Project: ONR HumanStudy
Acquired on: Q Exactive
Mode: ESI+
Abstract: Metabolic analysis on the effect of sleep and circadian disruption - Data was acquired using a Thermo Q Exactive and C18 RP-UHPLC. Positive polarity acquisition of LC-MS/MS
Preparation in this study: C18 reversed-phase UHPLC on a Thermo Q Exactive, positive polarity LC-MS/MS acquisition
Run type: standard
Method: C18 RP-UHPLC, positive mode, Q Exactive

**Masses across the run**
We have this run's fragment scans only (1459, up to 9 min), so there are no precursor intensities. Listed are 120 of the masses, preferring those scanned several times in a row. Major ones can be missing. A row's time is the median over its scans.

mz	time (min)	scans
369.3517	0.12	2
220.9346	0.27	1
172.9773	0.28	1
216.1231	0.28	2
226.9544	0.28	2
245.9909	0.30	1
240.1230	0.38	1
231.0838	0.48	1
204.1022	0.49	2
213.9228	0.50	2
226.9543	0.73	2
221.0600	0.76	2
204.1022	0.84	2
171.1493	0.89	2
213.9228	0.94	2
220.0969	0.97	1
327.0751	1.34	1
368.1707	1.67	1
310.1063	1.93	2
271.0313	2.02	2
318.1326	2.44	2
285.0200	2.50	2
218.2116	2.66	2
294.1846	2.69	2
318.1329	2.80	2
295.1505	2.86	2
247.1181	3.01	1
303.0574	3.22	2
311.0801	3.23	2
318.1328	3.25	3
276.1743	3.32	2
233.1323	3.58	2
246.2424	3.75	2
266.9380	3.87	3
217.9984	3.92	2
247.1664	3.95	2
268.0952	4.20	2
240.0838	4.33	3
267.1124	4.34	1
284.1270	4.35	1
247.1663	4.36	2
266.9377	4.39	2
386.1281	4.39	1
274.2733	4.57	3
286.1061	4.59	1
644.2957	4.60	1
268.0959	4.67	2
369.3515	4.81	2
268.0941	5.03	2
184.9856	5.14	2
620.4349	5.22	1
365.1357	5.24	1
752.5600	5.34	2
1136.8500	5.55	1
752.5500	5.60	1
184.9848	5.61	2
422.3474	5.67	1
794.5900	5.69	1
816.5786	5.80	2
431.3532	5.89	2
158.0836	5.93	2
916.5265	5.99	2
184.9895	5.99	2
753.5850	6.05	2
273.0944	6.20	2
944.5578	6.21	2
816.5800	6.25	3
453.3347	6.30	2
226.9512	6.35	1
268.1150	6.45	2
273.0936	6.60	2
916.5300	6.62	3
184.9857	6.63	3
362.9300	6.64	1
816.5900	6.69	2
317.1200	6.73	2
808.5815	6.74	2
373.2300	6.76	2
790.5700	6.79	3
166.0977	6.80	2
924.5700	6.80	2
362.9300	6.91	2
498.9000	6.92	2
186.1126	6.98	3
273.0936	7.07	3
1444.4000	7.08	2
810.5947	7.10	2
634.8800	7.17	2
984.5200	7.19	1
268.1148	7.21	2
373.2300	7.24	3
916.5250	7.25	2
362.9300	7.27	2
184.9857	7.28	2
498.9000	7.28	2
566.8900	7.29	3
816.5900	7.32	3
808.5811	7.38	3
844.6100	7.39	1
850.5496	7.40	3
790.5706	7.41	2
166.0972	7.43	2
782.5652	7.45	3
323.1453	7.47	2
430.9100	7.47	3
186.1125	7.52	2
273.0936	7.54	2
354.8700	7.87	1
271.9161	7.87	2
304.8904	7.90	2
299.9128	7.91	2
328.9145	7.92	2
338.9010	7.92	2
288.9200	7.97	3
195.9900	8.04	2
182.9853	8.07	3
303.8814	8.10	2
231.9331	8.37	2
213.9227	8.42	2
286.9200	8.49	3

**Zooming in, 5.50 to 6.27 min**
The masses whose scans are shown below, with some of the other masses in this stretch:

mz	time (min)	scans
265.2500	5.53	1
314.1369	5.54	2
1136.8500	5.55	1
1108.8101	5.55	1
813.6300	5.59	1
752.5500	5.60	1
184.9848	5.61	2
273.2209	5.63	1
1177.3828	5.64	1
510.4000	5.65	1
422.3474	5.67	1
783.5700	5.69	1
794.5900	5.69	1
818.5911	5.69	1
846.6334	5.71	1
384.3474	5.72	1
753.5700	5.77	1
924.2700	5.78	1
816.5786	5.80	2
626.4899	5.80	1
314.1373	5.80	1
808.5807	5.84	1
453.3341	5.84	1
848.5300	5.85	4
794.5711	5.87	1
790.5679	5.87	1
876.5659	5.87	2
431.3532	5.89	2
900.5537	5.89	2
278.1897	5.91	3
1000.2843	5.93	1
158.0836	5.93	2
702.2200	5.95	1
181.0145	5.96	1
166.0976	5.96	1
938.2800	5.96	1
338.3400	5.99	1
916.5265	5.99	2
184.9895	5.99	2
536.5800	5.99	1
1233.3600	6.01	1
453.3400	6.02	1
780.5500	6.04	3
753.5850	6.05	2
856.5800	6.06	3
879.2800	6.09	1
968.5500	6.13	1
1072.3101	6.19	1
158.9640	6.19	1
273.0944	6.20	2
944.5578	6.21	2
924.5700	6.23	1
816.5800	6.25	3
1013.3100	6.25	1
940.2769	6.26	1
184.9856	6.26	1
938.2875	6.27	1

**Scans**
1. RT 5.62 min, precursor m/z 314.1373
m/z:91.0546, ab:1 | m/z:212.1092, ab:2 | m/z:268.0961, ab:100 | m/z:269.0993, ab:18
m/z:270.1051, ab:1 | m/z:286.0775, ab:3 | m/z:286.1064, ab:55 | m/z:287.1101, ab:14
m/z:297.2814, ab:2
C18H19NO4, seen as [M+H]+; assigned to Coumarin 314, CCOC(=O)c1cc2cc3c4c(c2oc1=O)CCCN4CCC3. Estimated probability 0.94.
Ranked candidates for C18H19NO4 [M+H]+:
- Coumarin 314, CCOC(=O)c1cc2cc3c4c(c2oc1=O)CCCN4CCC3: 0.94
- not listed: 0.06
Peak assignments:
- 286.1064 C16H16NO4+ (loss of C2H4)
- 268.0961 C16H14NO3+ (loss of C2H6O)

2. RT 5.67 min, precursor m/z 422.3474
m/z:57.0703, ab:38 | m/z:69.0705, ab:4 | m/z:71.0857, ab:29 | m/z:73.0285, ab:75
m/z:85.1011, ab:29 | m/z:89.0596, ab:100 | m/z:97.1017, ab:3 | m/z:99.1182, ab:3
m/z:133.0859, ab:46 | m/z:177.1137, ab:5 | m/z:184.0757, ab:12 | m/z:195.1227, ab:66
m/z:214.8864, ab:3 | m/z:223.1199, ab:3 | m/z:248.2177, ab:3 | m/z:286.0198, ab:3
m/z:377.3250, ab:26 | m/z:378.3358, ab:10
C22H48NO6+; most likely C22H44O6 as [M+NH4]+. No structure assigned. Estimated probability 0.93.
Ranked candidates for C22H44O6 [M+NH4]+:
- CCCCCCCCCCCCCOCCOCCOCCOCCOC=O (in silico): 0.20
- not listed: 0.80
Peak assignments:
- 377.3250 C21H45O5+ (loss of CH3NO)
- 195.1227 C8H19O5+
- 85.1011 C6H13+
- 73.0285 C3H5O2+
- 71.0857 C5H11+
- 57.0703 C4H9+

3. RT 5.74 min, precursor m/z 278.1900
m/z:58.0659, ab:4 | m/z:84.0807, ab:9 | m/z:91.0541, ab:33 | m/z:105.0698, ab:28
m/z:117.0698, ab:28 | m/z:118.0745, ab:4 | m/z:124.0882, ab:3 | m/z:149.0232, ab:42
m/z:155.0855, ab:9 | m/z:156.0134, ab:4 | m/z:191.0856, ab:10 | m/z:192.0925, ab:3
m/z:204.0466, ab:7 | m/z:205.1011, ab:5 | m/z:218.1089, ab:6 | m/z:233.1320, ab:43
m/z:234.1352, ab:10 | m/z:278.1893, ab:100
The ion is C20H24N+. Estimated probability 1.00.
Peak assignments:
- 278.1893 C20H24N+ precursor
- 233.1320 C18H17+ (loss of C2H7N)
- 205.1011 C16H13+ (loss of C4H11N)
- 191.0856 C15H11+ (loss of C5H13N)
- 155.0855 C12H11+
- 117.0698 C9H9+
- 105.0698 C8H9+
- 91.0541 C7H7+
- 84.0807 C5H10N+
- 58.0659 C3H8N+

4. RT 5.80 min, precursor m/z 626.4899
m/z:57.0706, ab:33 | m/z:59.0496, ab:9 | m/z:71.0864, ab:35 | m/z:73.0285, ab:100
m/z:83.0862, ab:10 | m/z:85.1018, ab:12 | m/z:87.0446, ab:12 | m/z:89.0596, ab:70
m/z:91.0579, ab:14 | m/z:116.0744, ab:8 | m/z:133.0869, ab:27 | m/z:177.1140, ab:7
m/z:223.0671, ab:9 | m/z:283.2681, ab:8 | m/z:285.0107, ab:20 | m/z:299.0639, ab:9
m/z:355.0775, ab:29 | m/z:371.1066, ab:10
Unassigned.

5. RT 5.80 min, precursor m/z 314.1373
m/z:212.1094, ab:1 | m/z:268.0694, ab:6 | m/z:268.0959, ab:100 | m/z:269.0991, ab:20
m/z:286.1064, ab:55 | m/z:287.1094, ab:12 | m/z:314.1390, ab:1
[M+H]+ of C18H19NO4: Coumarin 314, CCOC(=O)c1cc2cc3c4c(c2oc1=O)CCCN4CCC3, or an isomer much like it. Estimated probability 0.92.
Ranked candidates for C18H19NO4 [M+H]+:
- Coumarin 314, CCOC(=O)c1cc2cc3c4c(c2oc1=O)CCCN4CCC3: 0.43
- not listed: 0.57
Peak assignments:
- 314.1390 C18H20NO4+ precursor
- 286.1064 C16H16NO4+ (loss of C2H4)
- 268.0959 C16H14NO3+ (loss of C2H6O)

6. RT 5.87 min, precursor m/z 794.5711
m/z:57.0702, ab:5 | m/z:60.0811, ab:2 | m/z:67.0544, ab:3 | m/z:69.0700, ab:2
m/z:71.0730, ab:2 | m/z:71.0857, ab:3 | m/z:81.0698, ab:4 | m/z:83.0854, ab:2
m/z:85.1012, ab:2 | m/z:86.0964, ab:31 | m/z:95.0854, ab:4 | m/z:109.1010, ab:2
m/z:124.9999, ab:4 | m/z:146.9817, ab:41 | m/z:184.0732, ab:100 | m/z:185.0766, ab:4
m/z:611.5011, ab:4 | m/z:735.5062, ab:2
Ion formula probably C45H81NO8P+.
Peak assignments:
- 184.0732 C5H15NO4P+
- 124.9999 C2H6O4P+
- 95.0854 C7H11+
- 86.0964 C5H12N+
- 57.0702 C4H9+

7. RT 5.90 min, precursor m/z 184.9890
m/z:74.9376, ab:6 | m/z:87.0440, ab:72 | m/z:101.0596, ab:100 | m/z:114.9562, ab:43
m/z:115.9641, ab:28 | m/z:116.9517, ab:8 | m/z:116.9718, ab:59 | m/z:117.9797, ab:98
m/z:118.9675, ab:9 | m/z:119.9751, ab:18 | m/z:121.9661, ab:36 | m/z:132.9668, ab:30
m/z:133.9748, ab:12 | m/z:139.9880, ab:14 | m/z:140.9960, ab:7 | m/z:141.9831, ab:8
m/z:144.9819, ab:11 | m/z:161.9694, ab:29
Likely inorganic or metal-containing ion. Estimated probability 0.80.

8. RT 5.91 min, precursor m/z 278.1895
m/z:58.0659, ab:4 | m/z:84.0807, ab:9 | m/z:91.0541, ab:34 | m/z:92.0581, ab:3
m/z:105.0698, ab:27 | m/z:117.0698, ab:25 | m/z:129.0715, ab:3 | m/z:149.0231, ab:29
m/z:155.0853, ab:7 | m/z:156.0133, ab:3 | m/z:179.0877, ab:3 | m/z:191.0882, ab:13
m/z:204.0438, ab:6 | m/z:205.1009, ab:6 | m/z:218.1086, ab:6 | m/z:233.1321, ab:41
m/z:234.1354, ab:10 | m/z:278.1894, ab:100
The ion is C20H24N+. Estimated probability 1.00.
Peak assignments:
- 278.1894 C20H24N+ precursor
- 233.1321 C18H17+ (loss of C2H7N)
- 205.1009 C16H13+ (loss of C4H11N)
- 155.0853 C12H11+
- 117.0698 C9H9+
- 105.0698 C8H9+
- 91.0541 C7H7+
- 84.0807 C5H10N+
- 58.0659 C3H8N+

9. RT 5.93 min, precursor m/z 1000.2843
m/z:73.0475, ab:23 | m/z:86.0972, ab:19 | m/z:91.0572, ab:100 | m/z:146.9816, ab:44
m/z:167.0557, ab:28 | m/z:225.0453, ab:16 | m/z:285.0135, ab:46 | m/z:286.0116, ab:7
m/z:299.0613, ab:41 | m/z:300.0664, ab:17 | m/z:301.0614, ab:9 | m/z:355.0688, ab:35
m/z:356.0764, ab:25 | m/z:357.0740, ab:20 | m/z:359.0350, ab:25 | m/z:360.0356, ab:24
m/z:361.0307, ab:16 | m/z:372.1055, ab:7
Likely siloxane background ion. Estimated probability 0.95.

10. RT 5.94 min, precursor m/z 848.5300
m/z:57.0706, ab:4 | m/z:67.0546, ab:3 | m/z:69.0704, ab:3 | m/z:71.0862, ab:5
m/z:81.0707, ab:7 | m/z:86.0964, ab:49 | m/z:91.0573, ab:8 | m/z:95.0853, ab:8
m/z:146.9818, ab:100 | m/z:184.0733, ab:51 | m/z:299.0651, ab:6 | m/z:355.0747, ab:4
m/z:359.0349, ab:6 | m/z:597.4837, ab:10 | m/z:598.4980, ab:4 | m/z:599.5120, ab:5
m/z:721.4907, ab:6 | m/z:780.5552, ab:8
Not annotated.

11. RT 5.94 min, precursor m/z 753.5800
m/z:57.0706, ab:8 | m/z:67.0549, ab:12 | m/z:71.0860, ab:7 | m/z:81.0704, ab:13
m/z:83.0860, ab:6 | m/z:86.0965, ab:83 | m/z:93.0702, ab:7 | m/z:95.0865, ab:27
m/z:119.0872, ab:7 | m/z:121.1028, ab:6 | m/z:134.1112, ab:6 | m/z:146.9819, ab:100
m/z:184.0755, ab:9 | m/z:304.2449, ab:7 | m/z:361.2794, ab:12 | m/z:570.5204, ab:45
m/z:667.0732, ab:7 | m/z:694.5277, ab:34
Likely the lipid SM 36:1;O2 (C41H83N2O6P, [M+Na]+). Estimated probability 0.89.
Peak assignments:
- 184.0755 C12H10NO+
- 146.9819 C2H5NaO4P+
- 95.0865 C7H11+
- 93.0702 C7H9+
- 86.0965 C5H12N+
- 83.0860 C6H11+
- 81.0704 C6H9+
- 71.0860 C5H11+
- 67.0549 C5H7+
- 57.0706 C4H9+

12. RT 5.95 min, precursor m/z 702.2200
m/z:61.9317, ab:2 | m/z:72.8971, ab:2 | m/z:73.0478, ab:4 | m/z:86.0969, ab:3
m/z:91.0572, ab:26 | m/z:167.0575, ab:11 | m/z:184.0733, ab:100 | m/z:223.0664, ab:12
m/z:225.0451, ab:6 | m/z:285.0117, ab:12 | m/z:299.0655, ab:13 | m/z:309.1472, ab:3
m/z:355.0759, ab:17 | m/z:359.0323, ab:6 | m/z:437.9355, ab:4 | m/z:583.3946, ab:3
Likely siloxane background ion. This scan alone may not settle the call. Estimated probability 0.93.

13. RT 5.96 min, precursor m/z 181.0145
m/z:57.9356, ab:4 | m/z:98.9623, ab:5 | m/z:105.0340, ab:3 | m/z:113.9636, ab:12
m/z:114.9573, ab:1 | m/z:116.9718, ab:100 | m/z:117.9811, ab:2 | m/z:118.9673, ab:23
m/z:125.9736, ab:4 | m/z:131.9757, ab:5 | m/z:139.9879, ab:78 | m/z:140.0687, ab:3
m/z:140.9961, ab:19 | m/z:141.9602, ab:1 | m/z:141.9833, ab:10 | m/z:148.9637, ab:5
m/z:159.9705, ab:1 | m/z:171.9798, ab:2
Likely inorganic or metal-containing ion. Estimated probability 0.80.

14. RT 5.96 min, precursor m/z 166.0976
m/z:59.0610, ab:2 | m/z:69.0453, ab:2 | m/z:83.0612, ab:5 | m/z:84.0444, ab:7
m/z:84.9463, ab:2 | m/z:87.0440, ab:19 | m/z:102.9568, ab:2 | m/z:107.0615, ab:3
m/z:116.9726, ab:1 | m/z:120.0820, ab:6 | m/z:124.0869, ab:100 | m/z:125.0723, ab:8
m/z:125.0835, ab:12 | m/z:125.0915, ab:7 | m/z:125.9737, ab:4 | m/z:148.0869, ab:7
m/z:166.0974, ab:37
C8H12N3O+; most likely C8H11N3O as [M+H]+. No structure assigned. Estimated probability 0.87.
Ranked candidates for C8H11N3O [M+H]+:
- N-(2,5-dimethylpyrimidin-4-yl)acetamide, CC(=O)Nc1nc(C)ncc1C (in silico): 0.09
- CC(=O)Nc1cnc(C)nc1C (in silico): 0.04
- CC(=O)Nc1nc(C)cnc1C (in silico): 0.04
- not listed: 0.83
Peak assignments:
- 166.0974 C8H12N3O+ precursor
- 148.0869 C8H10N3+ (loss of H2O)
- 125.0723 C6H9N2O+ (loss of C2H3N)
- 124.0869 C6H10N3+ (loss of C2H2O)
- 84.0444 C4H6NO+ (loss of C4H6N2)
- 83.0612 C4H7N2+ (loss of C4H5NO)

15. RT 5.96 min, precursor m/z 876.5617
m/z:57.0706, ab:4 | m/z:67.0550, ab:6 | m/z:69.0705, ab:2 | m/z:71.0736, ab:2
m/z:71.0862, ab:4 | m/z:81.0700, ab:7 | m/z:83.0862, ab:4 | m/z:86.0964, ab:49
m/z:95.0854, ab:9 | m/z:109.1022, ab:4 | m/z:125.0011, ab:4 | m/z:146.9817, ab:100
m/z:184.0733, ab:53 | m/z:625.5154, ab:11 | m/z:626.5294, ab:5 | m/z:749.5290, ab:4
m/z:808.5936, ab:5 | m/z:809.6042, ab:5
Unknown.

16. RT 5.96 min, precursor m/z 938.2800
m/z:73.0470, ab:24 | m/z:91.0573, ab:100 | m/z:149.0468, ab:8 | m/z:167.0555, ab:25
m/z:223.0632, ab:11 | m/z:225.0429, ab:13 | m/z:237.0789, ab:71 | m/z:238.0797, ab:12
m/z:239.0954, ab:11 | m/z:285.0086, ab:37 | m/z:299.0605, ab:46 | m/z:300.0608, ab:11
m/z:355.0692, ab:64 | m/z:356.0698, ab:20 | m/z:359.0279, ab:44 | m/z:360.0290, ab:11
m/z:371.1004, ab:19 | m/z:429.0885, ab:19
Likely siloxane background ion. Estimated probability 0.95.

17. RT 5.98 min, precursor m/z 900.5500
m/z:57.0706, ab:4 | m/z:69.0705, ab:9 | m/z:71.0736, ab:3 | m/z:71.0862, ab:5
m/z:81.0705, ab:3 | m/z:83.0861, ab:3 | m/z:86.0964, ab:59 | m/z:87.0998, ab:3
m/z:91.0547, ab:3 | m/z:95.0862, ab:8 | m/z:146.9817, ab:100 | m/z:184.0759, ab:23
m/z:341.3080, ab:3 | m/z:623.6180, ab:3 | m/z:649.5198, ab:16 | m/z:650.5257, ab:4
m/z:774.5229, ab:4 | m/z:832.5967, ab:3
Unassigned.

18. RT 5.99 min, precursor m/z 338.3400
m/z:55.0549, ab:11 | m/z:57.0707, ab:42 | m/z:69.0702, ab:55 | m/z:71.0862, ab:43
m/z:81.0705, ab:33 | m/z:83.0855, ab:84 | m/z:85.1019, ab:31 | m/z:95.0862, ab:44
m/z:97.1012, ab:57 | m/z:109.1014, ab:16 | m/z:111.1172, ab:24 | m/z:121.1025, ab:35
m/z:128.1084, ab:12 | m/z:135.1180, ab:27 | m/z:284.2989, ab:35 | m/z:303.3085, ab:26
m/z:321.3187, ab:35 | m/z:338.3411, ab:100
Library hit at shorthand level: FA 22:1 amide | C22H43NO | [M+H]+.
Peak assignments:
- 338.3411 C22H44NO+ precursor
- 135.1180 C10H15+
- 121.1025 C9H13+
- 111.1172 C8H15+
- 109.1014 C8H13+
- 97.1012 C7H13+
- 95.0862 C7H11+
- 85.1019 C6H13+
- 83.0855 C6H11+
- 81.0705 C6H9+
- 71.0862 C5H11+
- 69.0702 C5H9+
- 57.0707 C4H9+
- 55.0549 C4H7+

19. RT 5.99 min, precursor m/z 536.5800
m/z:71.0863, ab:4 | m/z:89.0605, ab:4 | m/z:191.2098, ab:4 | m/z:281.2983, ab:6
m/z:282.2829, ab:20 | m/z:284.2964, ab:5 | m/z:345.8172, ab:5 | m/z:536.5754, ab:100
Ion formula probably C36H74NO+. This scan alone may not settle the call.

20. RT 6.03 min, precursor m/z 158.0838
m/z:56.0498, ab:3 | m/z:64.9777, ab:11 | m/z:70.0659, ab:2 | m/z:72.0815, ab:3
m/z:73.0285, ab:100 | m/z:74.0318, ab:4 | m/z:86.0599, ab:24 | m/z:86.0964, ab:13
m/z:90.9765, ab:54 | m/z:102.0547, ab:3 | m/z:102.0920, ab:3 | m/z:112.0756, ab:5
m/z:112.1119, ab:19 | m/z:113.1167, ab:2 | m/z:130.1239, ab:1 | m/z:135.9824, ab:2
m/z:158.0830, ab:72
Not annotated.

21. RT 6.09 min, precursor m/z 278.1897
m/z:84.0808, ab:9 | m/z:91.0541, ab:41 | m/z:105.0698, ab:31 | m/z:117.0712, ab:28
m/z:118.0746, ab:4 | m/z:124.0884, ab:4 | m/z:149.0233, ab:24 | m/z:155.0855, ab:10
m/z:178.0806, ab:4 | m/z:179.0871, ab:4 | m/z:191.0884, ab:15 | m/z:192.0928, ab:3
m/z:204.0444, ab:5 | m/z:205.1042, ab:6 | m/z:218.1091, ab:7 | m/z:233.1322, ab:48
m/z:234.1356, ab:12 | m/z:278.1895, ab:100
The ion is C20H24N+. Estimated probability 1.00.
Peak assignments:
- 278.1895 C20H24N+ precursor
- 233.1322 C18H17+ (loss of C2H7N)
- 155.0855 C12H11+
- 117.0712 C9H9+
- 105.0698 C8H9+
- 91.0541 C7H7+
- 84.0808 C5H10N+

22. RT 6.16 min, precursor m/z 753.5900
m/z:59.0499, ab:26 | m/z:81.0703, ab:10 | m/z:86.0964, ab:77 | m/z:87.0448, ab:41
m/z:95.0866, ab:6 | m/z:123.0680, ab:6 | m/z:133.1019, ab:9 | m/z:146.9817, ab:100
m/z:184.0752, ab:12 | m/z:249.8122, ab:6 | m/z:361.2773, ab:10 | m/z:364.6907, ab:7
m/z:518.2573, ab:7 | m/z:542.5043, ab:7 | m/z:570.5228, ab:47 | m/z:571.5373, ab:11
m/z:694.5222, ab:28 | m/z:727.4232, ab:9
Likely the lipid SM 36:1;O2 (C41H83N2O6P, [M+Na]+). This scan alone may not settle the call. Estimated probability 0.83.
Peak assignments:
- 184.0752 C12H10NO+
- 146.9817 C2H5NaO4P+
- 133.1019 C10H13+
- 95.0866 C7H11+
- 87.0448 C4H7O2+
- 86.0964 C5H12N+
- 81.0703 C6H9+
- 59.0499 C3H7O+

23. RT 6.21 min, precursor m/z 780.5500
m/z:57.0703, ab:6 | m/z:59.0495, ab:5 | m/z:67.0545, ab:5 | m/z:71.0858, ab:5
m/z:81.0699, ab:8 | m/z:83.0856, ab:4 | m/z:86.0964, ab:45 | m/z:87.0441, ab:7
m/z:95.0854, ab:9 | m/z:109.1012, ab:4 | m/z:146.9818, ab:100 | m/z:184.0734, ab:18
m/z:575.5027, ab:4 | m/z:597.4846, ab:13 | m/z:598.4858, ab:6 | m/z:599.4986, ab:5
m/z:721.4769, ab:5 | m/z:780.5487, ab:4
C42H80NNaO8P+; most likely C42H80NO8P as [M+Na]+. No structure assigned. Estimated probability 0.81.
Peak assignments:
- 780.5487 C42H80NNaO8P+ precursor
- 721.4769 C39H71NaO8P+ (loss of C3H9N)
- 146.9818 C2H5NaO4P+
- 95.0854 C7H11+
- 87.0441 C4H7O2+
- 86.0964 C5H12N+
- 83.0856 C6H11+
- 81.0699 C6H9+
- 71.0858 C5H11+
- 67.0545 C5H7+
- 59.0495 C3H7O+
- 57.0703 C4H9+

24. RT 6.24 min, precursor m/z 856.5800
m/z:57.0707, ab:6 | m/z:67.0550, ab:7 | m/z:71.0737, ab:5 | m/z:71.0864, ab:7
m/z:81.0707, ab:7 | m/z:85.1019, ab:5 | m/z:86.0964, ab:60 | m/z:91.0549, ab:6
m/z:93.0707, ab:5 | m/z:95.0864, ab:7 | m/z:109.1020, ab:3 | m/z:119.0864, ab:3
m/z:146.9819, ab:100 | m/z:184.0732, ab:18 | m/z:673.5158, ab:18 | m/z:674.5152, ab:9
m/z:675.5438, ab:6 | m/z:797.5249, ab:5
[M+Na]+ of PC 40:6, C48H84NO8P. Estimated probability 0.92.
Peak assignments:
- 146.9819 C2H5NaO4P+
- 95.0864 C7H11+
- 93.0707 C7H9+
- 91.0549 C7H7+
- 86.0964 C5H12N+
- 85.1019 C6H13+
- 81.0707 C6H9+
- 71.0864 C5H11+
- 67.0550 C5H7+
- 57.0707 C4H9+

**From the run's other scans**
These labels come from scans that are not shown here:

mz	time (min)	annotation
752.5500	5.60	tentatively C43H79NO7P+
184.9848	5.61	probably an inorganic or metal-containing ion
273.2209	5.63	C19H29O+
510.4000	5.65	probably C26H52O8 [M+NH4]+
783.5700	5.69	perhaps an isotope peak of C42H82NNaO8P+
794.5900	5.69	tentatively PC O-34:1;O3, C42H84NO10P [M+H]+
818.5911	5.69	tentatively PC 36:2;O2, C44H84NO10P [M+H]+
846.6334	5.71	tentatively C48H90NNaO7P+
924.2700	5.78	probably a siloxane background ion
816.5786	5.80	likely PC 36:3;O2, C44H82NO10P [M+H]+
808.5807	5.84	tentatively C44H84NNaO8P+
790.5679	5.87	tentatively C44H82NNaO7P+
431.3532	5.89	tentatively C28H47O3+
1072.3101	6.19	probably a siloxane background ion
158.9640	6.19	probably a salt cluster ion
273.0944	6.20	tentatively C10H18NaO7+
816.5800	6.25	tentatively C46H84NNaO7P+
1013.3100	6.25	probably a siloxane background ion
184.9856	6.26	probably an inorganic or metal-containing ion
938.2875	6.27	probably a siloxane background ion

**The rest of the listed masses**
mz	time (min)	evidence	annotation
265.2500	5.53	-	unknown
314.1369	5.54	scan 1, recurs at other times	Coumarin 314, C18H19NO4 [M+H]+, usually a lab contaminant (perhaps background, or a peak's tail)
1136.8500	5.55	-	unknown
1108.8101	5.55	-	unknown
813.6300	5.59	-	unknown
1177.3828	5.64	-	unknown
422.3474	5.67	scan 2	probably C22H44O6 [M+NH4]+
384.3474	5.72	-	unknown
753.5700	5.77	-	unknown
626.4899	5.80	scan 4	unknown
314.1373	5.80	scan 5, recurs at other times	Coumarin 314 or an isomer, C18H19NO4 [M+H]+, usually a lab contaminant (perhaps background, or a peak's tail)
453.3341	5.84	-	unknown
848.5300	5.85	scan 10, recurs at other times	unknown (perhaps background, or a peak's tail)
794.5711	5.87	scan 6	tentatively C45H81NO8P+
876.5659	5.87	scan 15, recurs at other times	unknown (perhaps background, or a peak's tail)
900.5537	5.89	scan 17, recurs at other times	unknown (perhaps background, or a peak's tail)
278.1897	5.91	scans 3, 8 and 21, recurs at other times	C20H24N+ (perhaps background, or a peak's tail)
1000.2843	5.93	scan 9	probably a siloxane background ion
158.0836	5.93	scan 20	unknown
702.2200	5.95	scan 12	probably a siloxane background ion
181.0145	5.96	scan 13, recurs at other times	probably an inorganic or metal-containing ion (perhaps background, or a peak's tail)
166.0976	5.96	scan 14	probably C8H11N3O [M+H]+
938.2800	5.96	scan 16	probably a siloxane background ion
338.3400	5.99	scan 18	putatively FA 22:1 amide, C22H43NO [M+H]+, usually a lab contaminant
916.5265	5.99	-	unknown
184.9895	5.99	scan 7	probably an inorganic or metal-containing ion
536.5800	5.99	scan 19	tentatively C36H74NO+
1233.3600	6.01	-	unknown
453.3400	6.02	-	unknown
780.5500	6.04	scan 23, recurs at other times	probably C42H80NO8P [M+Na]+ (perhaps background, or a peak's tail)
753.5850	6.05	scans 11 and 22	likely SM 36:1;O2, C41H83N2O6P [M+Na]+
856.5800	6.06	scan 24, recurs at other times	PC 40:6, C48H84NO8P [M+Na]+ (perhaps background, or a peak's tail)
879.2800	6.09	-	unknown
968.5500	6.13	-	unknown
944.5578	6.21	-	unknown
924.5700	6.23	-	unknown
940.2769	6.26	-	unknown